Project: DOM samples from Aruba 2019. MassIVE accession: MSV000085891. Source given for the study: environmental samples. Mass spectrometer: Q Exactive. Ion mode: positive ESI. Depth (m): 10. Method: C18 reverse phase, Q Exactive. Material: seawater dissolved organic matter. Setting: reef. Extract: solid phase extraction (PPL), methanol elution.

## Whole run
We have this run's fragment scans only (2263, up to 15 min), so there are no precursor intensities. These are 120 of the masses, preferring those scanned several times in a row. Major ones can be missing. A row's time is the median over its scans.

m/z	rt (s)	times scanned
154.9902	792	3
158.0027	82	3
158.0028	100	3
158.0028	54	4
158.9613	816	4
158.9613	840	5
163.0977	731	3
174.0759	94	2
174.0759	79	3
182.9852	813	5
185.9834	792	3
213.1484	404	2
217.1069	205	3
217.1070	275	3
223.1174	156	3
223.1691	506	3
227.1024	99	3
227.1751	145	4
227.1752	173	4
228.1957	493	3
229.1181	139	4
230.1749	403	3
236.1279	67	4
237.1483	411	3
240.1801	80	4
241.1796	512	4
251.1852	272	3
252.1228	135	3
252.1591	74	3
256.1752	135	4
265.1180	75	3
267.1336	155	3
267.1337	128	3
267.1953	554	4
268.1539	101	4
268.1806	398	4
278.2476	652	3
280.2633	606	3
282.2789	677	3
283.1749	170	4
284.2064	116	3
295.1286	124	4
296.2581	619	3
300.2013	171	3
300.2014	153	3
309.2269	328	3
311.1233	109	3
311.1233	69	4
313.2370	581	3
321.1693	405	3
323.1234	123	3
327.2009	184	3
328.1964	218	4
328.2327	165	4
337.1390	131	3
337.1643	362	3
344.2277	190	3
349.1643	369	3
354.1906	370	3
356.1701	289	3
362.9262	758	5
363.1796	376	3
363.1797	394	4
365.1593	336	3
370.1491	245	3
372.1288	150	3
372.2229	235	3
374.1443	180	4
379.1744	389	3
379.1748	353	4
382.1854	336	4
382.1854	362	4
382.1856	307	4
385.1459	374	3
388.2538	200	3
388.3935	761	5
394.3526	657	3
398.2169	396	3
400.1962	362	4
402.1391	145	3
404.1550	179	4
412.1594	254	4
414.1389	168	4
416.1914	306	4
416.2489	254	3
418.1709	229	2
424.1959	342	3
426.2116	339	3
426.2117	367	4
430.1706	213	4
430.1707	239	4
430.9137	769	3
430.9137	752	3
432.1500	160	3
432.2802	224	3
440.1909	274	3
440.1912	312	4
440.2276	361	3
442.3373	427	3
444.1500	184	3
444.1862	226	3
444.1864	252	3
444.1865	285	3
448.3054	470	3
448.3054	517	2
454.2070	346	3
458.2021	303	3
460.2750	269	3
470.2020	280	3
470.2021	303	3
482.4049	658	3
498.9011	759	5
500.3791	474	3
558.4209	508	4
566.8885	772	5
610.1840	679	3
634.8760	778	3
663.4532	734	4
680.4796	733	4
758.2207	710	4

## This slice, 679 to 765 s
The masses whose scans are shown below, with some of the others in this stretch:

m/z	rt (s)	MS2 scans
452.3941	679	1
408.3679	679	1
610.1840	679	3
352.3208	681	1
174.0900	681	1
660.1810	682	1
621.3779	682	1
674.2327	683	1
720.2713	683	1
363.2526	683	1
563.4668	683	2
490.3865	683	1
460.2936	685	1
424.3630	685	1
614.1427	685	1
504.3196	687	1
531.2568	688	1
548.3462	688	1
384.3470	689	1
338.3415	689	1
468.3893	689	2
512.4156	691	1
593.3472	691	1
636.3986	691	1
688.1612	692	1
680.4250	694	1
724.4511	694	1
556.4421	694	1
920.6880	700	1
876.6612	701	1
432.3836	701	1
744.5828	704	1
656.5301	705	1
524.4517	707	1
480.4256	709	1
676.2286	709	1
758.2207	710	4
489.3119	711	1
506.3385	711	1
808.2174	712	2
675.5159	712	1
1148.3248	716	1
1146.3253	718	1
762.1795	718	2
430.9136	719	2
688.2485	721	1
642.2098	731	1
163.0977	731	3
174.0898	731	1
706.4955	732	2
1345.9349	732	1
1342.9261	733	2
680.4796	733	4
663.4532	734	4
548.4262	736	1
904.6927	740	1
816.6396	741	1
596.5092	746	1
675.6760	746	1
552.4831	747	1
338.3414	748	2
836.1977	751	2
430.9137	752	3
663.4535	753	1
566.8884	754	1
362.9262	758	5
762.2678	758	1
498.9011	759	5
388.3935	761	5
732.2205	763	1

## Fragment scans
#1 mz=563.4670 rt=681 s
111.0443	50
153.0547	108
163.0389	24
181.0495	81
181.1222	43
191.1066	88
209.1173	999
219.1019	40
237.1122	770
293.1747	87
Composition C35H63O5+; not identified further. Estimated probability 0.98.
Peaks: 111.0443 C6H7O2+; 153.0547 C8H9O3+; 181.0495 C9H9O4+; 181.1222 C11H17O2+; 191.1066 C12H15O2+; 209.1173 C12H17O3+; 219.1019 C13H15O3+; 237.1122 C13H17O4+; 293.1747 C17H25O4+

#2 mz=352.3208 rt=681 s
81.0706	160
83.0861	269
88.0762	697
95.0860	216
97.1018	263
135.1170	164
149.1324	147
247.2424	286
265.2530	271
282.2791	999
Likely formula C22H41NO2 ([M+H]+, ion C22H42NO2+). Estimated probability 0.78.
Peaks: 81.0706 C6H9+; 83.0861 C6H11+; 88.0762 C4H10NO+; 95.0860 C7H11+; 97.1018 C7H13+; 135.1170 C10H15+; 149.1324 C11H17+; 247.2424 C18H31+ (C4H11NO2 lost); 265.2530 C18H33O+ (C4H9NO lost); 282.2791 C18H36NO+ (C4H6O lost)
Candidates for C22H41NO2 [M+H]+, with the chance of each: N-butanoyloctadec-9-enamide, CCCCCCCCC=CCCCCCCCC(=O)NC(=O)CCC: 21%; N-(2-methylprop-2-enoyl)octadecanamide, C=C(C)C(=O)NC(=O)CCCCCCCCCCCCCCCCC: 4%; other: 75%

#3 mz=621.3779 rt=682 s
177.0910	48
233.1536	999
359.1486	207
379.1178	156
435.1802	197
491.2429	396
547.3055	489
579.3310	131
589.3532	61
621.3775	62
Likely formula C38H52O7 ([M+H]+, ion C38H53O7+). Estimated probability 0.72.
Peaks: 177.0910 C11H13O2+; 233.1536 C15H21O2+; 359.1486 C20H23O6+; 379.1178 C22H19O6+; 435.1802 C26H27O6+ (C12H26O lost); 491.2429 C30H35O6+ (C8H18O lost); 547.3055 C34H43O6+ (C4H10O lost); 579.3310 C35H47O7+ (C3H6 lost); 589.3532 C37H49O6+ (CH4O lost); 621.3775 C38H53O7+ (precursor)

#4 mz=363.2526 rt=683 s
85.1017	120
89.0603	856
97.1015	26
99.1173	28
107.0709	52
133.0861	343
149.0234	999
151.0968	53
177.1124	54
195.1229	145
Likely formula C22H34O4 ([M+H]+, ion C22H35O4+). Estimated probability 0.97.
Peaks: 85.1017 C6H13+; 107.0709 C4H11O3+; 149.0234 C8H5O3+; 151.0968 C6H15O4+

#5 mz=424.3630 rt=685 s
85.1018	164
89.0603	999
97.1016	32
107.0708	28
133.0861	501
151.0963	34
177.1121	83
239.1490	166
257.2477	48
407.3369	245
[M+NH4]+ of C22H46O6: Laureth-5, CCCCCCCCCCCCOCCOCCOCCOCCOCCO, or an isomer much like it. Estimated probability 0.95. Class: Organooxygen compounds.
Peaks: 85.1018 C6H13+; 239.1490 C10H23O6+ (C12H27N lost); 407.3369 C22H47O6+ (NH3 lost)
Candidates for C22H46O6 [M+NH4]+, with the chance of each: Laureth-5, CCCCCCCCCCCCOCCOCCOCCOCCOCCO: 41%; other: 59%

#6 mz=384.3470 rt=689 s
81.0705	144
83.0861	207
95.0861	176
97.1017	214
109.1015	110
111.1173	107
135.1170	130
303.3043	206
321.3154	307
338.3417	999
Likely formula C23H45NO3 ([M+H]+, ion C23H46NO3+). Estimated probability 0.98.
Peaks: 81.0705 C6H9+; 83.0861 C6H11+; 95.0861 C7H11+; 97.1017 C7H13+; 109.1015 C8H13+; 111.1173 C8H15+; 135.1170 C10H15+; 303.3043 C22H39+; 321.3154 C22H41O+ (CH5NO2 lost); 338.3417 C22H44NO+ (CH2O2 lost)
Candidates for C23H45NO3 [M+H]+, with the chance of each: 23-amino-23-oxotricosanoic acid, NC(=O)CCCCCCCCCCCCCCCCCCCCCC(=O)O: 14%; other: 86%

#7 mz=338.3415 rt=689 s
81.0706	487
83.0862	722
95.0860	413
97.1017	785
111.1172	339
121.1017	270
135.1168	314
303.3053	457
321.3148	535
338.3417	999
Likely formula C22H43NO ([M+H]+, ion C22H44NO+). Estimated probability 0.97. Class: Fatty Acyls.
Peaks: 81.0706 C6H9+; 83.0862 C6H11+; 95.0860 C7H11+; 97.1017 C7H13+; 111.1172 C8H15+; 121.1017 C9H13+; 135.1168 C10H15+; 303.3053 C22H39+ (H2O + NH3 lost); 321.3148 C22H41O+ (NH3 lost); 338.3417 C22H44NO+ (precursor)

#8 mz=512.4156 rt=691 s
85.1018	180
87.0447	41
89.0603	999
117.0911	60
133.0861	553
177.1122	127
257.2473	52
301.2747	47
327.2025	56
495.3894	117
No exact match. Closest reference: Polidocanol, CCCCCCCCCCCCOCCOCCOCCOCCOCCOCCOCCOCCOCCO ([M+NH4]+ 600.4681), shifted by -88.0524 (-C4H8O2). Formula C26H54O8, [M+NH4]+. The formula is firmer than the structure.
Peaks: 85.1018 C6H13+; 87.0447 C4H7O2+; 89.0603 C4H9O2+; 117.0911 C6H13O2+; 133.0861 C6H13O3+; 177.1122 C8H17O4+; 257.2473 C16H33O2+; 327.2025 C14H31O8+ (C12H27N lost); 495.3894 C26H55O8+ (NH3 lost)

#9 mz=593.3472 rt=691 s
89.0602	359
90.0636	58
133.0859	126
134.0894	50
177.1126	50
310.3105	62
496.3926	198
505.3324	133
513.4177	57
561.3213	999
Precursor loses CH4O to 561.3213. By mass alone: 133.0859 C6H13O3+, 89.0602 C4H9O2+. No formula scored well. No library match.

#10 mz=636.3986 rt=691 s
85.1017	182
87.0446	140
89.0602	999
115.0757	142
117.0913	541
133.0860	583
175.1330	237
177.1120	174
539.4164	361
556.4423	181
[M+NH4]+ of C28H58O12S; probably CCCCCCCCCCCCOCCOCCOCCOCCOCCOCCOCCOCCOS(=O)(=O)O or a near isomer. Estimated probability 0.70. Class: Organic sulfuric acids and derivatives.
Peaks: 85.1017 C6H13+; 87.0446 C4H7O2+; 89.0602 C4H9O2+; 115.0757 C6H11O2+; 117.0913 C6H13O2+; 133.0860 C6H13O3+; 175.1330 C9H19O3+; 177.1120 C8H17O4+; 539.4164 C28H59O9+ (H3NO3S lost)

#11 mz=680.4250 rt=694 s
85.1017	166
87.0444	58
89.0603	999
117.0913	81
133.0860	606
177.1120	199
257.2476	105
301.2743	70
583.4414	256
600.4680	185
[M+NH4]+ of C30H62O13S; a weak lead is CCCCCCCCCCCCOCCOCCOCCOCCOCCOCCOCCOCCOCCOS(=O)(=O)O or something close to it. Estimated probability 0.54.
Peaks: 85.1017 C6H13+; 87.0444 C4H7O2+; 89.0603 C4H9O2+; 117.0913 C6H13O2+; 133.0860 C6H13O3+; 177.1120 C8H17O4+; 257.2476 C16H33O2+; 301.2743 C18H37O3+; 583.4414 C30H63O10+ (H3NO3S lost)

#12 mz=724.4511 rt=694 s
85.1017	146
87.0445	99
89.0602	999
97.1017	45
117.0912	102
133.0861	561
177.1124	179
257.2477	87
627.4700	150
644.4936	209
[M+NH4]+ of C32H66O14S; a weak lead is CCCCCCCCCCCCOCCOCCOCCOCCOCCOCCOCCOCCOCCOCCOS(=O)(=O)O or something close to it. Estimated probability 0.66. Class: Organic sulfuric acids and derivatives.
Peaks: 85.1017 C6H13+; 87.0445 C4H7O2+; 89.0602 C4H9O2+; 97.1017 C7H13+; 117.0912 C6H13O2+; 133.0861 C6H13O3+; 177.1124 C8H17O4+; 257.2477 C16H33O2+; 627.4700 C32H67O11+ (H3NO3S lost)

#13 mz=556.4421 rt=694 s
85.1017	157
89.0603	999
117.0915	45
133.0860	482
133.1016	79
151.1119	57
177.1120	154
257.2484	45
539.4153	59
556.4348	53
Composition C28H62NO9+; not identified further. Estimated probability 1.00. Class: Organooxygen compounds.
Peaks: 85.1017 C6H13+; 89.0603 C4H9O2+; 117.0915 C6H13O2+; 133.0860 C6H13O3+; 133.1016 C10H13+; 151.1119 C10H15O+; 177.1120 C8H17O4+; 257.2484 C16H33O2+; 539.4153 C28H59O9+ (NH3 lost)

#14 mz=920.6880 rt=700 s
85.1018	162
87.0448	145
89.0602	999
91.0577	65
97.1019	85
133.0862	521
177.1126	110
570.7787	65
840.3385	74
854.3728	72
[M+NH4]+ of C46H94O16; a weak lead is CCCCCCCCCCCCCCCCOCCOCCOCCOCCOCCOCCOCCOCCOCCOCCOCCOCCOCCOCCOCCO or something close to it. Estimated probability 0.51.
Peaks: 85.1018 C6H13+; 87.0448 C4H7O2+; 89.0602 C4H9O2+; 97.1019 C7H13+; 133.0862 C6H13O3+; 177.1126 C8H17O4+
Candidates for C46H94O16 [M+NH4]+, with the chance of each: CCCCCCCCCCCCCCCCOCCOCCOCCOCCOCCOCCOCCOCCOCCOCCOCCOCCOCCOCCOCCO: 37%; other: 63%

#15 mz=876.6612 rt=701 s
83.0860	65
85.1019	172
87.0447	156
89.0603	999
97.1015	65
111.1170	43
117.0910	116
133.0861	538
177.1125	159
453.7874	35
[M+NH4]+ of C44H90O15; a weak lead is CCCCCCCCCCCCCCCCOCCOCCOCCOCCOCCOCCOCCOCCOCCOCCOCCOCCOCCOCCO or something close to it. Estimated probability 0.52. Class: Organooxygen compounds.
Peaks: 83.0860 C6H11+; 85.1019 C6H13+; 87.0447 C4H7O2+; 89.0603 C4H9O2+; 97.1015 C7H13+; 111.1170 C8H15+; 117.0910 C6H13O2+; 133.0861 C6H13O3+; 177.1125 C8H17O4+
Candidates for C44H90O15 [M+NH4]+, with the chance of each: CCCCCCCCCCCCCCCCOCCOCCOCCOCCOCCOCCOCCOCCOCCOCCOCCOCCOCCOCCO: 43%; other: 57%

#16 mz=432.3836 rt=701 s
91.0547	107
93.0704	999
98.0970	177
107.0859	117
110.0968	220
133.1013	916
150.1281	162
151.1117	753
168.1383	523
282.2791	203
Likely formula C28H49NO2 ([M+H]+, ion C28H50NO2+). Estimated probability 0.77.
Peaks: 91.0547 C7H7+; 93.0704 C7H9+; 98.0970 C6H12N+; 107.0859 C8H11+; 110.0968 C7H12N+; 133.1013 C10H13+; 150.1281 C10H16N+; 151.1117 C10H15O+; 168.1383 C10H18NO+; 282.2791 C18H36NO+ (C10H14O lost)

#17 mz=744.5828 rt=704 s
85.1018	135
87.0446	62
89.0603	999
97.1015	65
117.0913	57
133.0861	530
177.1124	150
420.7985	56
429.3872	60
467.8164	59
[M+NH4]+ of C38H78O12; a weak lead is CCCCCCCCCCCCCCCCOCCOCCOCCOCCOCCOCCOCCOCCOCCOCCOCCO or something close to it. Estimated probability 0.61. Class: Organooxygen compounds.
Peaks: 85.1018 C6H13+; 87.0446 C4H7O2+; 89.0603 C4H9O2+; 97.1015 C7H13+; 117.0913 C6H13O2+; 133.0861 C6H13O3+; 177.1124 C8H17O4+

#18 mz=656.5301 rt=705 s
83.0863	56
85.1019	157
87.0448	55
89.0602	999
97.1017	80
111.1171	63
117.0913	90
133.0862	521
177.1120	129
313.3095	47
[M+NH4]+ of C34H70O10; a weak lead is CCCCCCCCCCCCCCCCOCCOCCOCCOCCOCCOCCOCCOCCOCCO or something close to it. Estimated probability 0.67. Class: Organooxygen compounds.
Peaks: 83.0863 C6H11+; 85.1019 C6H13+; 87.0448 C4H7O2+; 97.1017 C7H13+; 111.1171 C8H15+; 117.0913 C6H13O2+; 313.3095 C20H41O2+

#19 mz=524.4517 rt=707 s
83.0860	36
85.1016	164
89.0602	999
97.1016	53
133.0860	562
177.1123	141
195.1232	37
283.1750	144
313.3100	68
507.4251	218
[M+NH4]+ of C28H58O7; a weak lead is CCCCCCCCCCCCCCCCOCCOCCOCCOCCOCCOCCO or something close to it. Estimated probability 0.57. Class: Organooxygen compounds.
Peaks: 85.1016 C6H13+; 97.1016 C7H13+; 283.1750 C12H27O7+; 507.4251 C28H59O7+ (NH3 lost)

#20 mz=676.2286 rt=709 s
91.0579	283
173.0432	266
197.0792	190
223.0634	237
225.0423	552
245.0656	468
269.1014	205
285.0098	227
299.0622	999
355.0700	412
Reads as siloxane background ion. Estimated probability 0.95.

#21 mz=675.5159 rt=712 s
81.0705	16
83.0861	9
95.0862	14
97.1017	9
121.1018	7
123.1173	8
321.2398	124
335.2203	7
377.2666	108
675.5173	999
Ion formula probably C39H72NaO7+.
Peaks: 81.0705 C6H9+; 83.0861 C6H11+; 95.0862 C7H11+; 97.1017 C7H13+; 121.1018 C9H13+; 123.1173 C9H15+; 321.2398 C18H34NaO3+; 335.2203 C18H32NaO4+; 377.2666 C21H38NaO4+; 675.5173 C39H72NaO7+ (precursor)

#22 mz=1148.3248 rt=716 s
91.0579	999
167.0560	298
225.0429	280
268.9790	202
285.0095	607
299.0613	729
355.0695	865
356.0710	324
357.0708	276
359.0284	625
Reads as siloxane background ion. Estimated probability 0.95.

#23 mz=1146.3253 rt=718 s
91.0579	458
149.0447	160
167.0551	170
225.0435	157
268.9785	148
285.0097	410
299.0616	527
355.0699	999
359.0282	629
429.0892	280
Reads as siloxane background ion. Estimated probability 0.95.

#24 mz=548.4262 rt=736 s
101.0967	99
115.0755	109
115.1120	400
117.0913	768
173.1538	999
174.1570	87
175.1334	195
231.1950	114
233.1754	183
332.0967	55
By mass alone: 173.1538 C10H21O2+, 117.0913 C6H13O2+, 115.1120 C7H15O+, 115.0755 C6H11O2+, 101.0967 C6H13O+. Candidate ion formulas, none certain: C28H58N3O7+, score 0.21. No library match.

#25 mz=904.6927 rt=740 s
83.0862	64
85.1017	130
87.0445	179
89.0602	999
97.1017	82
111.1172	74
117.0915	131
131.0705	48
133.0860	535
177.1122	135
Likely formula C46H94O15 ([M+NH4]+, ion C46H98NO15+). Estimated probability 0.88. Class: Organooxygen compounds.
Peaks: 83.0862 C6H11+; 85.1017 C6H13+; 87.0445 C4H7O2+; 89.0602 C4H9O2+; 97.1017 C7H13+; 111.1172 C8H15+; 117.0915 C6H13O2+; 131.0705 C6H11O3+; 133.0860 C6H13O3+; 177.1122 C8H17O4+
Candidates for C46H94O15 [M+NH4]+, with the chance of each: CCCCCCCCCCCCCCCCCCOCCOCCOCCOCCOCCOCCOCCOCCOCCOCCOCCOCCOCCOCCO: 48%; other: 52%

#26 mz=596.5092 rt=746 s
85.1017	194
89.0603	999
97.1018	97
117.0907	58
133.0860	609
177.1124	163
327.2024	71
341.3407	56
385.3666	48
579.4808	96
[M+NH4]+ of C32H66O8; a weak lead is CCCCCCCCCCCCCCCCCCOCCOCCOCCOCCOCCOCCOCCO or something close to it. Estimated probability 0.65. Class: Organooxygen compounds.
Peaks: 85.1017 C6H13+; 97.1018 C7H13+; 117.0907 C6H13O2+; 327.2024 C14H31O8+

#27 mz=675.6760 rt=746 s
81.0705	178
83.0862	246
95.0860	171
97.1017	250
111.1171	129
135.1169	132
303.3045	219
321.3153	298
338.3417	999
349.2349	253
Tentatively the lipid FA 22:1 amide (C22H43NO, [2M+H]+). This ion alone may not settle the call. Estimated probability 0.85.
Peaks: 81.0705 C6H9+; 83.0862 C6H11+; 95.0860 C7H11+; 97.1017 C7H13+; 111.1171 C8H15+; 135.1169 C10H15+; 303.3045 C22H39+; 321.3153 C22H41O+; 338.3417 C22H44NO+

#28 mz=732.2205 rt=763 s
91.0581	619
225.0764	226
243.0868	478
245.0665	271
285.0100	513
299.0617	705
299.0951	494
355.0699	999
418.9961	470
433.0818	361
Reads as siloxane background ion. This scan alone may not settle the call. Estimated probability 0.93.

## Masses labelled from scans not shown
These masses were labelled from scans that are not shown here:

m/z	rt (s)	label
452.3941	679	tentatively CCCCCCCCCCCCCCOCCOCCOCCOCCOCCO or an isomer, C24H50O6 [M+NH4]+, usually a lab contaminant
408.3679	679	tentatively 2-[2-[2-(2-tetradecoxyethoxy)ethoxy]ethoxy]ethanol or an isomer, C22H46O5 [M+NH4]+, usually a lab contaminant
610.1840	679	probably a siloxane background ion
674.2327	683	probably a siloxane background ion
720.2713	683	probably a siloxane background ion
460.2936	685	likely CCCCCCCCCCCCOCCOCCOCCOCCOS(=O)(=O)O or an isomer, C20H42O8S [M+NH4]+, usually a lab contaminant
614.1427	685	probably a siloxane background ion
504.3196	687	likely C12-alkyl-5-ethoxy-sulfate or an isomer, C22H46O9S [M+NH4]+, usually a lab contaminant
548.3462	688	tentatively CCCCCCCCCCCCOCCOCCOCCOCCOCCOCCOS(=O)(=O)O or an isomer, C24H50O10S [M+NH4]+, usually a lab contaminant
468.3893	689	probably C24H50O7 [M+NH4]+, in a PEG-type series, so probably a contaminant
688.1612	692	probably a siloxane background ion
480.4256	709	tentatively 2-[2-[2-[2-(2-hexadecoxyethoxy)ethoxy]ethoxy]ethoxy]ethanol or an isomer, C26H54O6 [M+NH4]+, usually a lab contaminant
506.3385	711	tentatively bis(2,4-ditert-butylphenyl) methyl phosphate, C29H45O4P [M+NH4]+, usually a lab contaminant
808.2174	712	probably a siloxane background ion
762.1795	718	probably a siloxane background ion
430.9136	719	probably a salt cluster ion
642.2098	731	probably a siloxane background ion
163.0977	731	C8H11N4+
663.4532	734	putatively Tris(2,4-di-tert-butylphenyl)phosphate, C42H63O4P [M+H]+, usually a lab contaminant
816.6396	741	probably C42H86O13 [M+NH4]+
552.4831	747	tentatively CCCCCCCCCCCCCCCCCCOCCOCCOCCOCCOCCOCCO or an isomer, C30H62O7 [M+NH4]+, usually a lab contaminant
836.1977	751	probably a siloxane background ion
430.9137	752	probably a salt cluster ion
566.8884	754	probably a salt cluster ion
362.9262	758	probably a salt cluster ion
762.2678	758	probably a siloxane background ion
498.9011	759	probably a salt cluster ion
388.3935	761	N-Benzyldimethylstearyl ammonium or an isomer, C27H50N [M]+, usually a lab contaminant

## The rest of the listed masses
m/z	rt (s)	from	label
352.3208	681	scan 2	probably C22H41NO2 [M+H]+
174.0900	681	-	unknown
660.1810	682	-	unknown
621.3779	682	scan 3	probably C38H52O7 [M+H]+
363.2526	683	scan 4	probably C22H34O4 [M+H]+
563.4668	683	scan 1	C35H63O5+
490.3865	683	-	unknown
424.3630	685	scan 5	Laureth-5 or an isomer, C22H46O6 [M+NH4]+, usually a lab contaminant
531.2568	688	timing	probably [M+2Na-H]+ of the molecule that gives 504.3196 (likely C12-alkyl-5-ethoxy-sulfate or an isomer), usually a lab contaminant
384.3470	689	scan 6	probably C23H45NO3 [M+H]+
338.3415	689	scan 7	probably C22H43NO [M+H]+
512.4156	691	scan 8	probably C26H54O8 [M+NH4]+, in a PEG-type series, so probably a contaminant
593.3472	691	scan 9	unknown
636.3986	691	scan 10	likely CCCCCCCCCCCCOCCOCCOCCOCCOCCOCCOCCOCCOS(=O)(=O)O or an isomer, C28H58O12S [M+NH4]+, usually a lab contaminant
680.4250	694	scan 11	tentatively CCCCCCCCCCCCOCCOCCOCCOCCOCCOCCOCCOCCOCCOS(=O)(=O)O or an isomer, C30H62O13S [M+NH4]+, usually a lab contaminant
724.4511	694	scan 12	tentatively CCCCCCCCCCCCOCCOCCOCCOCCOCCOCCOCCOCCOCCOCCOS(=O)(=O)O or an isomer, C32H66O14S [M+NH4]+, usually a lab contaminant
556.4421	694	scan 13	C28H62NO9+, in a PEG-type series, so probably a contaminant
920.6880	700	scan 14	tentatively CCCCCCCCCCCCCCCCOCCOCCOCCOCCOCCOCCOCCOCCOCCOCCOCCOCCOCCOCCOCCO or an isomer, C46H94O16 [M+NH4]+, usually a lab contaminant
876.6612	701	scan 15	tentatively CCCCCCCCCCCCCCCCOCCOCCOCCOCCOCCOCCOCCOCCOCCOCCOCCOCCOCCOCCO or an isomer, C44H90O15 [M+NH4]+, usually a lab contaminant
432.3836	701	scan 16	probably C28H49NO2 [M+H]+
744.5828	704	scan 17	tentatively CCCCCCCCCCCCCCCCOCCOCCOCCOCCOCCOCCOCCOCCOCCOCCOCCO or an isomer, C38H78O12 [M+NH4]+, usually a lab contaminant
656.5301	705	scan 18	tentatively CCCCCCCCCCCCCCCCOCCOCCOCCOCCOCCOCCOCCOCCOCCO or an isomer, C34H70O10 [M+NH4]+, usually a lab contaminant
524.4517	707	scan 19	tentatively CCCCCCCCCCCCCCCCOCCOCCOCCOCCOCCOCCO or an isomer, C28H58O7 [M+NH4]+, usually a lab contaminant
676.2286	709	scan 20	probably a siloxane background ion
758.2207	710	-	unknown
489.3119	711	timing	probably [M+H]+ of the molecule that gives 506.3385 (tentatively bis(2,4-ditert-butylphenyl) methyl phosphate), usually a lab contaminant
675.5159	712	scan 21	tentatively C39H72NaO7+
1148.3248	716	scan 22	probably a siloxane background ion
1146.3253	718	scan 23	probably a siloxane background ion
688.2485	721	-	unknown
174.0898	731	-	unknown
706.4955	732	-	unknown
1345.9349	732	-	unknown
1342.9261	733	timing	probably [2M+NH4]+ of the molecule that gives 663.4532 (putatively Tris(2,4-di-tert-butylphenyl)phosphate), usually a lab contaminant
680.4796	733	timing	probably [M+NH4]+ of the molecule that gives 663.4532 (putatively Tris(2,4-di-tert-butylphenyl)phosphate), usually a lab contaminant
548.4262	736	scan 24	unknown
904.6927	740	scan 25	probably C46H94O15 [M+NH4]+
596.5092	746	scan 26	tentatively CCCCCCCCCCCCCCCCCCOCCOCCOCCOCCOCCOCCOCCO or an isomer, C32H66O8 [M+NH4]+, usually a lab contaminant
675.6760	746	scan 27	tentatively FA 22:1 amide, C22H43NO [2M+H]+, usually a lab contaminant
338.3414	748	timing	probably [M+H]+ of the molecule that gives 675.6760 (tentatively FA 22:1 amide), usually a lab contaminant
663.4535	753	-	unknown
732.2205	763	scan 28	probably a siloxane background ion

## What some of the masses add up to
- At 687 s, 2 masses probably come from one molecule, likely C12-alkyl-5-ethoxy-sulfate or an isomer (C22H46O9S), usually a lab contaminant: 504.3196 [M+NH4]+ and 531.2568 [M+2Na-H]+.
- At 711 s, 2 masses probably come from one molecule, tentatively bis(2,4-ditert-butylphenyl) methyl phosphate (C29H45O4P), usually a lab contaminant: 506.3385 [M+NH4]+ and 489.3119 [M+H]+.
- At 734 s, 3 masses probably come from one molecule, putatively Tris(2,4-di-tert-butylphenyl)phosphate (C42H63O4P), usually a lab contaminant: 663.4532 [M+H]+, 680.4796 [M+NH4]+ and 1342.9261 [2M+NH4]+.
- At 746 s, 2 masses probably come from one molecule, tentatively FA 22:1 amide (C22H43NO), usually a lab contaminant: 675.6760 [2M+H]+ and 338.3414 [M+H]+.